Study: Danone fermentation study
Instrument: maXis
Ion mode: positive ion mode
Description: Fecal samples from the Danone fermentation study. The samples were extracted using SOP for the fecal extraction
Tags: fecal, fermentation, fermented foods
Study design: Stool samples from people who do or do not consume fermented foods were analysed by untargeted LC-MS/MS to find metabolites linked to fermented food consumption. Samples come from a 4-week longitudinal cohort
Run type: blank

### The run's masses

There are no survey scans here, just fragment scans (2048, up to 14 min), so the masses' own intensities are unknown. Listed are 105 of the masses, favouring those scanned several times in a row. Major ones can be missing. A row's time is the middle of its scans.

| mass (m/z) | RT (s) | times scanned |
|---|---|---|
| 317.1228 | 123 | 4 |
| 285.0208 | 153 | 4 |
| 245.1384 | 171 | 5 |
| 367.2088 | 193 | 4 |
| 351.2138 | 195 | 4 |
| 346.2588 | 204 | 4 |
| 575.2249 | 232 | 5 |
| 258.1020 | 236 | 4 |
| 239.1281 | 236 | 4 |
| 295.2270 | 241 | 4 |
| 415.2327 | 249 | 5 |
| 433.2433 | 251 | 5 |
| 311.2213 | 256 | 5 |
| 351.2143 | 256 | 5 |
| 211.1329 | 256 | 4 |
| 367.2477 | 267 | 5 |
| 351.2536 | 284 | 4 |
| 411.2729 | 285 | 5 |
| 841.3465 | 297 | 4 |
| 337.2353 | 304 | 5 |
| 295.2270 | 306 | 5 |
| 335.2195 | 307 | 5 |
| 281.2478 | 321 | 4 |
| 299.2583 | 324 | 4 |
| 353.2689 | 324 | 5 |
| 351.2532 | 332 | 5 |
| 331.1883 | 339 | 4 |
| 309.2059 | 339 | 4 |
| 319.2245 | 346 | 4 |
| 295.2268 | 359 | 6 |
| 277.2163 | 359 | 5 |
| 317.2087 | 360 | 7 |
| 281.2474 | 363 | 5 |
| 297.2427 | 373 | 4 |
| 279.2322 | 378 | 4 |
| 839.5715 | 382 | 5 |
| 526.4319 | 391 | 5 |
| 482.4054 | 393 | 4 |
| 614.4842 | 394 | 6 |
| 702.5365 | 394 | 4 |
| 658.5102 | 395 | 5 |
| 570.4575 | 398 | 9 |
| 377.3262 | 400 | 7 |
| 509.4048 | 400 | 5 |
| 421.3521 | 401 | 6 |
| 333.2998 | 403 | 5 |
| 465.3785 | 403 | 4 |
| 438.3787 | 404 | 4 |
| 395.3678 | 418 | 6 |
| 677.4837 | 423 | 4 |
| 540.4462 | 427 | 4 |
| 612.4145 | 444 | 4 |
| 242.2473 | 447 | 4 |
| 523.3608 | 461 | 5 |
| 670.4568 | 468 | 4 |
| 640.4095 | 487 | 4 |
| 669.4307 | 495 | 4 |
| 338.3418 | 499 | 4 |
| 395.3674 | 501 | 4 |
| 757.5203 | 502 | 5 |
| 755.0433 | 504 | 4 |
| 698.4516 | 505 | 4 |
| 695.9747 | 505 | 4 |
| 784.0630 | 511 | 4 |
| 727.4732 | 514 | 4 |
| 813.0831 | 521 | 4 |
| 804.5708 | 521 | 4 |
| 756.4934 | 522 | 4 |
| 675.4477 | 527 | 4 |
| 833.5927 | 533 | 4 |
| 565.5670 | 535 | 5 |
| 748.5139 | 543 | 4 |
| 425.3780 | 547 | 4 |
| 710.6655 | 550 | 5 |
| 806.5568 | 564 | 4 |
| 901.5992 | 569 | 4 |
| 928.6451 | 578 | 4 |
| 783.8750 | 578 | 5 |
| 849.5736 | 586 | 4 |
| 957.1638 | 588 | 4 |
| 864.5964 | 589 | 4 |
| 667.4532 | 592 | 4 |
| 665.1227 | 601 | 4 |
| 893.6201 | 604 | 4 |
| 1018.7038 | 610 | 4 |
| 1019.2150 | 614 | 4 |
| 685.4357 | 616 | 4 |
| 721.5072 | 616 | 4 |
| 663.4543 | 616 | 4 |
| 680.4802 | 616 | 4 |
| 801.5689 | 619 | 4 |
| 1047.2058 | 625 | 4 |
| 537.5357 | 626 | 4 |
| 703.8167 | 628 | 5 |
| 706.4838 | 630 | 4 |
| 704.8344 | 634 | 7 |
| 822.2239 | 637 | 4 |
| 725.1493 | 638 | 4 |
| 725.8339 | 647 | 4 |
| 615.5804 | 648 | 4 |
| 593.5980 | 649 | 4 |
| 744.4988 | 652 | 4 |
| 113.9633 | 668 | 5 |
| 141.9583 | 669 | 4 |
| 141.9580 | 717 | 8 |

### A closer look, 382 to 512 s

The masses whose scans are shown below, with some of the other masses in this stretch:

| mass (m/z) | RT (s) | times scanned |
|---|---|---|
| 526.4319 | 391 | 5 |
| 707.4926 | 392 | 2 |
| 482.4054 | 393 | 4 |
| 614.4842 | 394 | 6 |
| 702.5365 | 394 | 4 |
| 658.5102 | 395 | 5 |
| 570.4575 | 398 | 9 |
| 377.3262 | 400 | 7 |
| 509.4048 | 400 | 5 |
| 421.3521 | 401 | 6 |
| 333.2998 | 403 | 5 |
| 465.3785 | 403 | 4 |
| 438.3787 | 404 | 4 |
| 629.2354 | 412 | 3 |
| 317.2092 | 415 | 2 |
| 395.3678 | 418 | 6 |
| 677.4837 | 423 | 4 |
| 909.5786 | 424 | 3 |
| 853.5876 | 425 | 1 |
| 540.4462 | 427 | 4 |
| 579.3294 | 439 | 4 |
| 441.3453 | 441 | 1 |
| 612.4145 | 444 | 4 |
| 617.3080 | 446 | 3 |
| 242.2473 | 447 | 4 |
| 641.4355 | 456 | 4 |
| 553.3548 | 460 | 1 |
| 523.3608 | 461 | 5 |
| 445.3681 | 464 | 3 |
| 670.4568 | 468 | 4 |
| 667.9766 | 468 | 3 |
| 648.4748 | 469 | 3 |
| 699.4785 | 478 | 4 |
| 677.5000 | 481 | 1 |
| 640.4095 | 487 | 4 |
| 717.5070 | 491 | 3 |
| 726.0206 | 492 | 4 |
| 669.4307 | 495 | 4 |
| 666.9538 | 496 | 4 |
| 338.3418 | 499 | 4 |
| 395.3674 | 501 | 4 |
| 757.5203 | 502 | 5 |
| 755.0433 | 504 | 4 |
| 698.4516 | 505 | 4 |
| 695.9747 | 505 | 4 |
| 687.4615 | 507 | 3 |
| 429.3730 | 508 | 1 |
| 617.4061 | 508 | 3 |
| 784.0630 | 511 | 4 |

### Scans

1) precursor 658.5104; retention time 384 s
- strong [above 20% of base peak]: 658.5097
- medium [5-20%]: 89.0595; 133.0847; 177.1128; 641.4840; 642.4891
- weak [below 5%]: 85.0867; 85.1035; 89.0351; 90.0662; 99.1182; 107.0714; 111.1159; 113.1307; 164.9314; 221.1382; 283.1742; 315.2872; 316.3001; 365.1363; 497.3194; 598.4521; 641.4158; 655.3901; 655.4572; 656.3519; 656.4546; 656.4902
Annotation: Tentatively C13-Alcohol-10-ethoxylate, CCCCCCCCCCCCCOCCOCCOCCOCCOCCOCCOCCOCCOCCOCCO or a related isomer (C33H68O11, [M+NH4]+). Class: Organooxygen compounds.
Chance of each structure for C33H68O11 [M+NH4]+: 0.40 C13-Alcohol-10-ethoxylate, CCCCCCCCCCCCCOCCOCCOCCOCCOCCOCCOCCOCCOCCOCCO; 0.07 CC(C)CCCCCCCCCCOCCOCCOCCOCCOCCOCCOCCOCCOCCOCCO; 0.53 something else
Peak formulas, by exact mass: 89.0595 C4H9O2+; 111.1159 C8H15+; 133.0847 C6H13O3+; 177.1128 C8H17O4+; 221.1382 C10H21O5+; 283.1742 C12H27O7+; 315.2872 C19H39O3+; 316.3001 C22H38N+; 598.4521 C30H64NO10+; 641.4840 C33H69O11+; 658.5097 precursor

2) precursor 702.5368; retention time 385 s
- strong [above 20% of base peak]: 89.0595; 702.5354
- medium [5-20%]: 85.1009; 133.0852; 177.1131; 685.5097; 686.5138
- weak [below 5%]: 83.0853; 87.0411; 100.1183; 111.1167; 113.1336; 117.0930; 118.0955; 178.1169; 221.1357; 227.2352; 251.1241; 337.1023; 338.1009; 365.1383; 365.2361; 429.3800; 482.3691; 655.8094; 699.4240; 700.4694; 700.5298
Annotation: Tentatively CCCCCCCCCCCCCOCCOCCOCCOCCOCCOCCOCCOCCOCCOCCOCCO or a related isomer (C35H72O12, [M+NH4]+). Class: Organooxygen compounds.
Chance of each structure for C35H72O12 [M+NH4]+: 0.41 CCCCCCCCCCCCCOCCOCCOCCOCCOCCOCCOCCOCCOCCOCCOCCO; 0.07 CC(C)CCCCCCCCCCOCCOCCOCCOCCOCCOCCOCCOCCOCCOCCOCCO; 0.52 something else
Peak formulas, by exact mass: 83.0853 C6H11+; 85.1009 C6H13+; 89.0595 C4H9O2+; 111.1167 C8H15+; 133.0852 C6H13O3+; 227.2352 C15H31O+; 482.3691 C24H52NO8+; 685.5097 C35H73O12+

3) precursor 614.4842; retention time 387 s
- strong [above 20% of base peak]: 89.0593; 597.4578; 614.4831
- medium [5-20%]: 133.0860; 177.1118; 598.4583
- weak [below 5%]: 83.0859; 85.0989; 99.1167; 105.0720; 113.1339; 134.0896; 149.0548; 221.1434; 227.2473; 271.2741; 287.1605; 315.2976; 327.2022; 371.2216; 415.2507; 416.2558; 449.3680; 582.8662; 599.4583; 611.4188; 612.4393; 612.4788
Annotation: Tentatively CCCCCCCCCCCCCOCCOCCOCCOCCOCCOCCOCCOCCOCCO or a related isomer (C31H64O10, [M+NH4]+). Class: Organooxygen compounds.
Chance of each structure for C31H64O10 [M+NH4]+: 0.37 CCCCCCCCCCCCCOCCOCCOCCOCCOCCOCCOCCOCCOCCO; 0.06 CC(C)CCCCCCCCCCOCCOCCOCCOCCOCCOCCOCCOCCOCCO; 0.04 CCCCCCCCCCC(C)COCCOCCOCCOCCOCCOCCOCCOCCOCCO; 0.53 something else
Peak formulas, by exact mass: 83.0859 C6H11+; 89.0593 C4H9O2+; 99.1167 C7H15+; 133.0860 C6H13O3+; 177.1118 C8H17O4+; 327.2022 C14H31O8+; 415.2507 C18H39O10+; 597.4578 C31H65O10+; 614.4831 precursor

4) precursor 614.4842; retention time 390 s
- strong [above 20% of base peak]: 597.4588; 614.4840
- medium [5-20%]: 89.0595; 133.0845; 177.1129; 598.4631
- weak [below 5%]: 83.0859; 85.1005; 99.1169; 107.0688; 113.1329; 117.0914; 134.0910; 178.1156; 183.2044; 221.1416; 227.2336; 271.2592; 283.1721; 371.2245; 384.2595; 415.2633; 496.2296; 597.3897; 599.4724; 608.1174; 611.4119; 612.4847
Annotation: Best ion formula, uncertain: C31H68NO10+. A better scan would help confirm this.
Peak formulas, by exact mass: 85.1005 C6H13+; 89.0595 C4H9O2+; 99.1169 C7H15+; 113.1329 C8H17+; 117.0914 C6H13O2+; 384.2595 C17H38NO8+; 597.4588 C31H65O10+; 614.4840 precursor

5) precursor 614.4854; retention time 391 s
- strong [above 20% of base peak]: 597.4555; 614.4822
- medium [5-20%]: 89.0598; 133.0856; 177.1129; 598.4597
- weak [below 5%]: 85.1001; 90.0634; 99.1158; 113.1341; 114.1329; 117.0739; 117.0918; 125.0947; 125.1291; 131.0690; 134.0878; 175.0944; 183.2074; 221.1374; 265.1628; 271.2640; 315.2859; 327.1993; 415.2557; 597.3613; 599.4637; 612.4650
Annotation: Tentatively CCCCCCCCCCCCCOCCOCCOCCOCCOCCOCCOCCOCCOCCO or a related isomer (C31H64O10, [M+NH4]+). Class: Organooxygen compounds.
Chance of each structure for C31H64O10 [M+NH4]+: 0.37 CCCCCCCCCCCCCOCCOCCOCCOCCOCCOCCOCCOCCOCCO; 0.06 CC(C)CCCCCCCCCCOCCOCCOCCOCCOCCOCCOCCOCCOCCO; 0.04 CCCCCCCCCCC(C)COCCOCCOCCOCCOCCOCCOCCOCCOCCO; 0.53 something else
Peak formulas, by exact mass: 85.1001 C6H13+; 89.0598 C4H9O2+; 99.1158 C7H15+; 133.0856 C6H13O3+; 221.1374 C10H21O5+; 265.1628 C12H25O6+; 271.2640 C17H35O2+; 327.1993 C14H31O8+; 597.4555 C31H65O10+; 614.4822 precursor

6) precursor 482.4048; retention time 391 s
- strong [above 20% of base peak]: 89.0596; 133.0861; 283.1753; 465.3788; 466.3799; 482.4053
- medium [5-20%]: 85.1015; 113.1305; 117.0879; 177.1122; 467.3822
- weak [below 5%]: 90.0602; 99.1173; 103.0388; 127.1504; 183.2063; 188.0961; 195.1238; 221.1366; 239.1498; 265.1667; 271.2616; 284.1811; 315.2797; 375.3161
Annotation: Ion C25H56NO7+, likely [M+NH4]+ of C25H52O7; structure open. Class: Organooxygen compounds.
Chance of each structure for C25H52O7 [M+NH4]+: 0.33 CCCCCCCCCCCCCOCCOCCOCCOCCOCCOCCO; 0.15 CC(C)CCCCCCCCCCOCCOCCOCCOCCOCCOCCO; 0.52 something else
Peak formulas, by exact mass: 85.1015 C6H13+; 99.1173 C7H15+; 283.1753 C12H27O7+; 465.3788 C25H53O7+; 482.4053 precursor

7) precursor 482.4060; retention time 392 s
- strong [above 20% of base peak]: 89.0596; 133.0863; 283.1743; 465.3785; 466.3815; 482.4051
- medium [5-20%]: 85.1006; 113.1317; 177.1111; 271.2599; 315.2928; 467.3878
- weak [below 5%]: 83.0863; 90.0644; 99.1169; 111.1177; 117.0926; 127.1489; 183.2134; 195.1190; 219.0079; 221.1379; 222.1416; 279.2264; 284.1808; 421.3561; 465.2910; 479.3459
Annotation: Ion C25H56NO7+, likely [M+NH4]+ of C25H52O7; structure open. Class: Organooxygen compounds.
Chance of each structure for C25H52O7 [M+NH4]+: 0.33 CCCCCCCCCCCCCOCCOCCOCCOCCOCCOCCO; 0.15 CC(C)CCCCCCCCCCOCCOCCOCCOCCOCCOCCO; 0.52 something else
Peak formulas, by exact mass: 85.1006 C6H13+; 99.1169 C7H15+; 113.1317 C8H17+; 283.1743 C12H27O7+; 465.3785 C25H53O7+; 482.4051 precursor

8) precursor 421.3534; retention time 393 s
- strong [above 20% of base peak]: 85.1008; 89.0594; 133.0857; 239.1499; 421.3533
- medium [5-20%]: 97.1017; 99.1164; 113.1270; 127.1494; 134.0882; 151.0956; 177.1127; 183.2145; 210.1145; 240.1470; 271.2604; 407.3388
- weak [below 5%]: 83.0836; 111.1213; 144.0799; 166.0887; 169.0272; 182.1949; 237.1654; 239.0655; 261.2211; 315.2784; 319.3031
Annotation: Best ion formula, uncertain: C23H49O6+. A better scan would help confirm this.
Chance of each structure for C23H48O6 [M+H]+: 0.20 2-[2-[2-[2-(2-tridecoxyethoxy)ethoxy]ethoxy]ethoxy]ethanol, CCCCCCCCCCCCCOCCOCCOCCOCCOCCO; 0.80 something else
Peak formulas, by exact mass: 85.1008 C6H13+; 97.1017 C7H13+; 99.1164 C7H15+; 151.0956 C6H15O4+; 421.3533 precursor

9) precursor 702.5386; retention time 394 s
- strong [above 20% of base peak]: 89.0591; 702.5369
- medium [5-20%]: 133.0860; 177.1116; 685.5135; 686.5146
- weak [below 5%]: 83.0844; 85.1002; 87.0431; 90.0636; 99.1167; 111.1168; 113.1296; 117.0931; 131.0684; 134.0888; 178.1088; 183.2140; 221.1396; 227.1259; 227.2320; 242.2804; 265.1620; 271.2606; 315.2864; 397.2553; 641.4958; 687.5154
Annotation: Best ion formula, uncertain: C35H76NO12+. A better scan would help confirm this.
Chance of each structure for C35H72O12 [M+NH4]+: 0.12 CCCCCCCCCCCCCOCCOCCOCCOCCOCCOCCOCCOCCOCCOCCOCCO; 0.88 something else
Peak formulas, by exact mass: 83.0844 C6H11+; 85.1002 C6H13+; 87.0431 C4H7O2+; 89.0591 C4H9O2+; 99.1167 C7H15+; 111.1168 C8H15+; 133.0860 C6H13O3+; 177.1116 C8H17O4+; 702.5369 precursor

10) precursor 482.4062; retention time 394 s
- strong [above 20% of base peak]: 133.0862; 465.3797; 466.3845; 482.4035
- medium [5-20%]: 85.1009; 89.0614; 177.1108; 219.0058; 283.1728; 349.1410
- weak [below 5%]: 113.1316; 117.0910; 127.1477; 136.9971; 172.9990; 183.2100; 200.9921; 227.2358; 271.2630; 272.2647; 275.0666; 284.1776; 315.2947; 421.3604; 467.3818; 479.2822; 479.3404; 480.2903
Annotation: Best ion formula, uncertain: C25H56NO7+. This spectrum alone may not be enough to confirm it.
Chance of each structure for C25H52O7 [M+NH4]+: 0.14 CCCCCCCCCCCCCOCCOCCOCCOCCOCCOCCO; 0.03 CCCCCCCCCCCC(C)OCCOCCOCCOCCOCCOCCO (in silico); 0.83 something else
Peak formulas, by exact mass: 85.1009 C6H13+; 127.1477 C9H19+; 465.3797 C25H53O7+; 482.4035 precursor

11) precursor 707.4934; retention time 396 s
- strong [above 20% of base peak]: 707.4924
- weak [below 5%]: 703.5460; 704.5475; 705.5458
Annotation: Elutes with scan 2, and the two masses fit one molecule, C35H72O12, as [M+NH4]+ there and [M+Na]+ here. That would make the ion C35H72NaO12+.

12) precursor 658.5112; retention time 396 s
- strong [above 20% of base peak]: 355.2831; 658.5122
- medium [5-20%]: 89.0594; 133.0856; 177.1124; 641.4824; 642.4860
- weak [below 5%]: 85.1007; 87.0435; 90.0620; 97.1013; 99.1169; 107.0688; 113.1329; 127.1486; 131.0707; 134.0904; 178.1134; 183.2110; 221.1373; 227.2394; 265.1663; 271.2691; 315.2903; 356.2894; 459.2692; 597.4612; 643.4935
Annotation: Tentatively C13-Alcohol-10-ethoxylate, CCCCCCCCCCCCCOCCOCCOCCOCCOCCOCCOCCOCCOCCOCCO or a related isomer (C33H68O11, [M+NH4]+). Class: Organooxygen compounds.
Chance of each structure for C33H68O11 [M+NH4]+: 0.40 C13-Alcohol-10-ethoxylate, CCCCCCCCCCCCCOCCOCCOCCOCCOCCOCCOCCOCCOCCOCCO; 0.07 CC(C)CCCCCCCCCCOCCOCCOCCOCCOCCOCCOCCOCCOCCOCCO; 0.53 something else
Peak formulas, by exact mass: 85.1007 C6H13+; 87.0435 C4H7O2+; 89.0594 C4H9O2+; 99.1169 C7H15+; 113.1329 C8H17+; 127.1486 C9H19+; 133.0856 C6H13O3+; 177.1124 C8H17O4+; 183.2110 C13H27+; 221.1373 C10H21O5+; 315.2903 C19H39O3+; 355.2831 C21H39O4+; 641.4824 C33H69O11+; 658.5122 precursor

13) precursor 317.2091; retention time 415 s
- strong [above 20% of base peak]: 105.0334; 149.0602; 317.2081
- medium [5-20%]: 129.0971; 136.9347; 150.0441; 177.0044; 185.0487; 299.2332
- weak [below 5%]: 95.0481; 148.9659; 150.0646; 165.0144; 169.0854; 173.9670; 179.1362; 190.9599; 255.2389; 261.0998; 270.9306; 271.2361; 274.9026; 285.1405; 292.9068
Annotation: Formula candidates: C20H29O3+ 0.11.

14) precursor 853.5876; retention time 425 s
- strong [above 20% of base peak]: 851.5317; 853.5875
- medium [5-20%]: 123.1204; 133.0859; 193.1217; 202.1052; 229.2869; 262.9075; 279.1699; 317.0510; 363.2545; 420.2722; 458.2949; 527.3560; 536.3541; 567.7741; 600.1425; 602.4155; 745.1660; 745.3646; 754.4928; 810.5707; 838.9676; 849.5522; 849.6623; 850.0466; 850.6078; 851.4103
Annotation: Low-mass fragments fit 133.0859 C6H13O3+. Possible markers: 133.0859 (polyethylene glycol unit).

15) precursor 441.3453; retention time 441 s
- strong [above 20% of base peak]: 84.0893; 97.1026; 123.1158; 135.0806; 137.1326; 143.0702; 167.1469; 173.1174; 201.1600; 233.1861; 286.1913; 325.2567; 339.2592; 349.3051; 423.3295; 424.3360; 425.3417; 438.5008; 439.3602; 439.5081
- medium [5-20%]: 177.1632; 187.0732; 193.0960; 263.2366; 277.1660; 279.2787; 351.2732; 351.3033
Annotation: Low-mass fragments fit 173.1174 C9H17O3+, 143.0702 C7H11O3+, 137.1326 C10H17+, 135.0806 C9H11O+, 123.1158 C9H15+.

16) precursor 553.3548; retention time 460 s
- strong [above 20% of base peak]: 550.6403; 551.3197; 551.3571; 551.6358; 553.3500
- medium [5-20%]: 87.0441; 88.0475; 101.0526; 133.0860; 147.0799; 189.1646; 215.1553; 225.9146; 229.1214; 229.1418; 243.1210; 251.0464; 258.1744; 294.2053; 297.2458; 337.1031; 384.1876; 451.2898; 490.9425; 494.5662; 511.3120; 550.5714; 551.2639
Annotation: Low-mass fragments fit 133.0860 C6H13O3+, 87.0441 C4H7O2+.

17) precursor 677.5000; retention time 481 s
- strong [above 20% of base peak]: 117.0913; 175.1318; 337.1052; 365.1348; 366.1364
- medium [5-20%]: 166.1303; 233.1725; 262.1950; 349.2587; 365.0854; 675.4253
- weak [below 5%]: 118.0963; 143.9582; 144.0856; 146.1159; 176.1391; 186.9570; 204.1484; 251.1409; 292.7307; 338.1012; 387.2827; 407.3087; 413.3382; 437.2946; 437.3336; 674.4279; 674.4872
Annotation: Best ion formula, uncertain: C40H69O8+. A better scan would help confirm this.

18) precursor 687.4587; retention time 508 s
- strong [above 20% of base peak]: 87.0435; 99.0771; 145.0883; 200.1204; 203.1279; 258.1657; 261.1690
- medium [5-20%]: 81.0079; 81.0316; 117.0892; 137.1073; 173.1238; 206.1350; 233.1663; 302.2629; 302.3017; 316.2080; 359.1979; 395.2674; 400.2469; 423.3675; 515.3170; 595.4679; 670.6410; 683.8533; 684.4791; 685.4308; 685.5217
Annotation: Low-mass fragments fit 137.1073 C8H13N2+, 87.0435 C4H7O2+.

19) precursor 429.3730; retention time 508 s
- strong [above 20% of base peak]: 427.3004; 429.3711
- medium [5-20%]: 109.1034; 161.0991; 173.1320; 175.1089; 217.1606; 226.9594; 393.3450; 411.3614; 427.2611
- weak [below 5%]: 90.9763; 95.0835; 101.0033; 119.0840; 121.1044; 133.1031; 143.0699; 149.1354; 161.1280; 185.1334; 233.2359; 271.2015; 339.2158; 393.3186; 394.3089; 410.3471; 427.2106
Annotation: Best ion formula, uncertain: C29H49O2+.

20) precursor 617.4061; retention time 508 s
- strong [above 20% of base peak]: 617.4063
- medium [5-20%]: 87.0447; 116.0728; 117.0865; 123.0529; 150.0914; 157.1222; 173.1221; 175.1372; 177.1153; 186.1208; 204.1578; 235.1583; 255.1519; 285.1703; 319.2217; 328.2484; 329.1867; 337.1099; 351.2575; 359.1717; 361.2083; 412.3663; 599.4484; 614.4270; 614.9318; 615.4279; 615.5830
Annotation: Best ion formula, uncertain: C36H57O8+. A better scan would help confirm this.

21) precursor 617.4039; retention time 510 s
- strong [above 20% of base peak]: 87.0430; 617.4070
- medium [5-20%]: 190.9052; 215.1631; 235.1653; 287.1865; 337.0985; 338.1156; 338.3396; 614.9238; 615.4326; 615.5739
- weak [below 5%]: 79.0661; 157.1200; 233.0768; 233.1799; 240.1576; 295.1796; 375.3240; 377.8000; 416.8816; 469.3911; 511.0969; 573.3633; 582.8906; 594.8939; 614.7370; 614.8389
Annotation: Best ion formula, uncertain: C36H57O8+. A better scan would help confirm this.

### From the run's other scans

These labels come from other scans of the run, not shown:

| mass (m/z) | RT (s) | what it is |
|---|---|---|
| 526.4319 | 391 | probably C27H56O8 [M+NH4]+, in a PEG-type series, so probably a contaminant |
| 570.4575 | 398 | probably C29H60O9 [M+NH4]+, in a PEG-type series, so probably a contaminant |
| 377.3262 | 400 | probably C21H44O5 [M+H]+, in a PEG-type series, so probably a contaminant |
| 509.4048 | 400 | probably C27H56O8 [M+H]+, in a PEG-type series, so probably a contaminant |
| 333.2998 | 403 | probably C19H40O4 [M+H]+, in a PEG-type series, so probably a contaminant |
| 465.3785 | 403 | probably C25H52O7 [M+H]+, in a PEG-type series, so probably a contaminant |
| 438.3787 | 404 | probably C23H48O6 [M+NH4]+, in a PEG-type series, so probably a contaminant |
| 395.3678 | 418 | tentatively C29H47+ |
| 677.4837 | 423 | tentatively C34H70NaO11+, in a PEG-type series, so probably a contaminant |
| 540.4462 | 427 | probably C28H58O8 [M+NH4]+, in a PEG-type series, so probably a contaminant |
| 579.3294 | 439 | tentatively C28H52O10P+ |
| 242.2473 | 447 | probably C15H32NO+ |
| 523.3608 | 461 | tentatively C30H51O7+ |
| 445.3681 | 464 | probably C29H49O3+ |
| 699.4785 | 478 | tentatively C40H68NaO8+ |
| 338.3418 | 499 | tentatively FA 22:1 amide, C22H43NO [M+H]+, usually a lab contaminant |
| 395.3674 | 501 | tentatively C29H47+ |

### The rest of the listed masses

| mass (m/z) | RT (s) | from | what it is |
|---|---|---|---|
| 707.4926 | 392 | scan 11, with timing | probably [M+Na]+ of the molecule that gives 702.5365 (C35H72O12), usually a lab contaminant |
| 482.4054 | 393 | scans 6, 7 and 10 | probably C25H52O7 [M+NH4]+, in a PEG-type series, so probably a contaminant |
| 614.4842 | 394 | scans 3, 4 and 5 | tentatively CCCCCCCCCCCCCOCCOCCOCCOCCOCCOCCOCCOCCOCCO or an isomer, C31H64O10 [M+NH4]+, usually a lab contaminant |
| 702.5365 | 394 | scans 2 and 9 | tentatively CCCCCCCCCCCCCOCCOCCOCCOCCOCCOCCOCCOCCOCCOCCOCCO or an isomer, C35H72O12 [M+NH4]+, usually a lab contaminant |
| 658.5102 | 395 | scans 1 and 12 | tentatively C13-Alcohol-10-ethoxylate or an isomer, C33H68O11 [M+NH4]+, usually a lab contaminant |
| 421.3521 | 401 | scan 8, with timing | probably [M+H]+ of the molecule that gives 438.3787 (C23H48O6), in a PEG-type series, so probably a contaminant |
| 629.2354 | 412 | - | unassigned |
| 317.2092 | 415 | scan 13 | unassigned |
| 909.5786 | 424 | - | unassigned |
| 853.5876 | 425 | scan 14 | unassigned |
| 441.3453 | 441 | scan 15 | unassigned |
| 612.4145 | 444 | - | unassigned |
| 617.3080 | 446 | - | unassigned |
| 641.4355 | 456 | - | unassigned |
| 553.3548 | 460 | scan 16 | unassigned |
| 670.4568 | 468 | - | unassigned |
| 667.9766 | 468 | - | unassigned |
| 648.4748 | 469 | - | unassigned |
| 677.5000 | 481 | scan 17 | tentatively C40H69O8+ |
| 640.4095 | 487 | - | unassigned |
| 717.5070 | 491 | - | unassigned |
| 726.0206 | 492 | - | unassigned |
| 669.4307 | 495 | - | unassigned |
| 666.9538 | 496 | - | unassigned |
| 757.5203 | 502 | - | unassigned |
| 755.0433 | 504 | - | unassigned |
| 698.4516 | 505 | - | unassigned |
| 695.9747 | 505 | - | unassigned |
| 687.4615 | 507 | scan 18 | unassigned |
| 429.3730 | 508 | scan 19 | tentatively C29H49O2+ |
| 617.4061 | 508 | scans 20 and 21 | tentatively C36H57O8+ |
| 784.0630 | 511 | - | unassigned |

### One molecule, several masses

- At 394 s, 2 masses probably come from one molecule, tentatively CCCCCCCCCCCCCOCCOCCOCCOCCOCCOCCOCCOCCOCCOCCOCCO or an isomer (C35H72O12), usually a lab contaminant: 702.5365 [M+NH4]+ and 707.4926 [M+Na]+.
- At 404 s, 2 masses probably come from one molecule, C23H48O6, in a PEG-type series, so probably a contaminant: 438.3787 [M+NH4]+ and 421.3521 [M+H]+.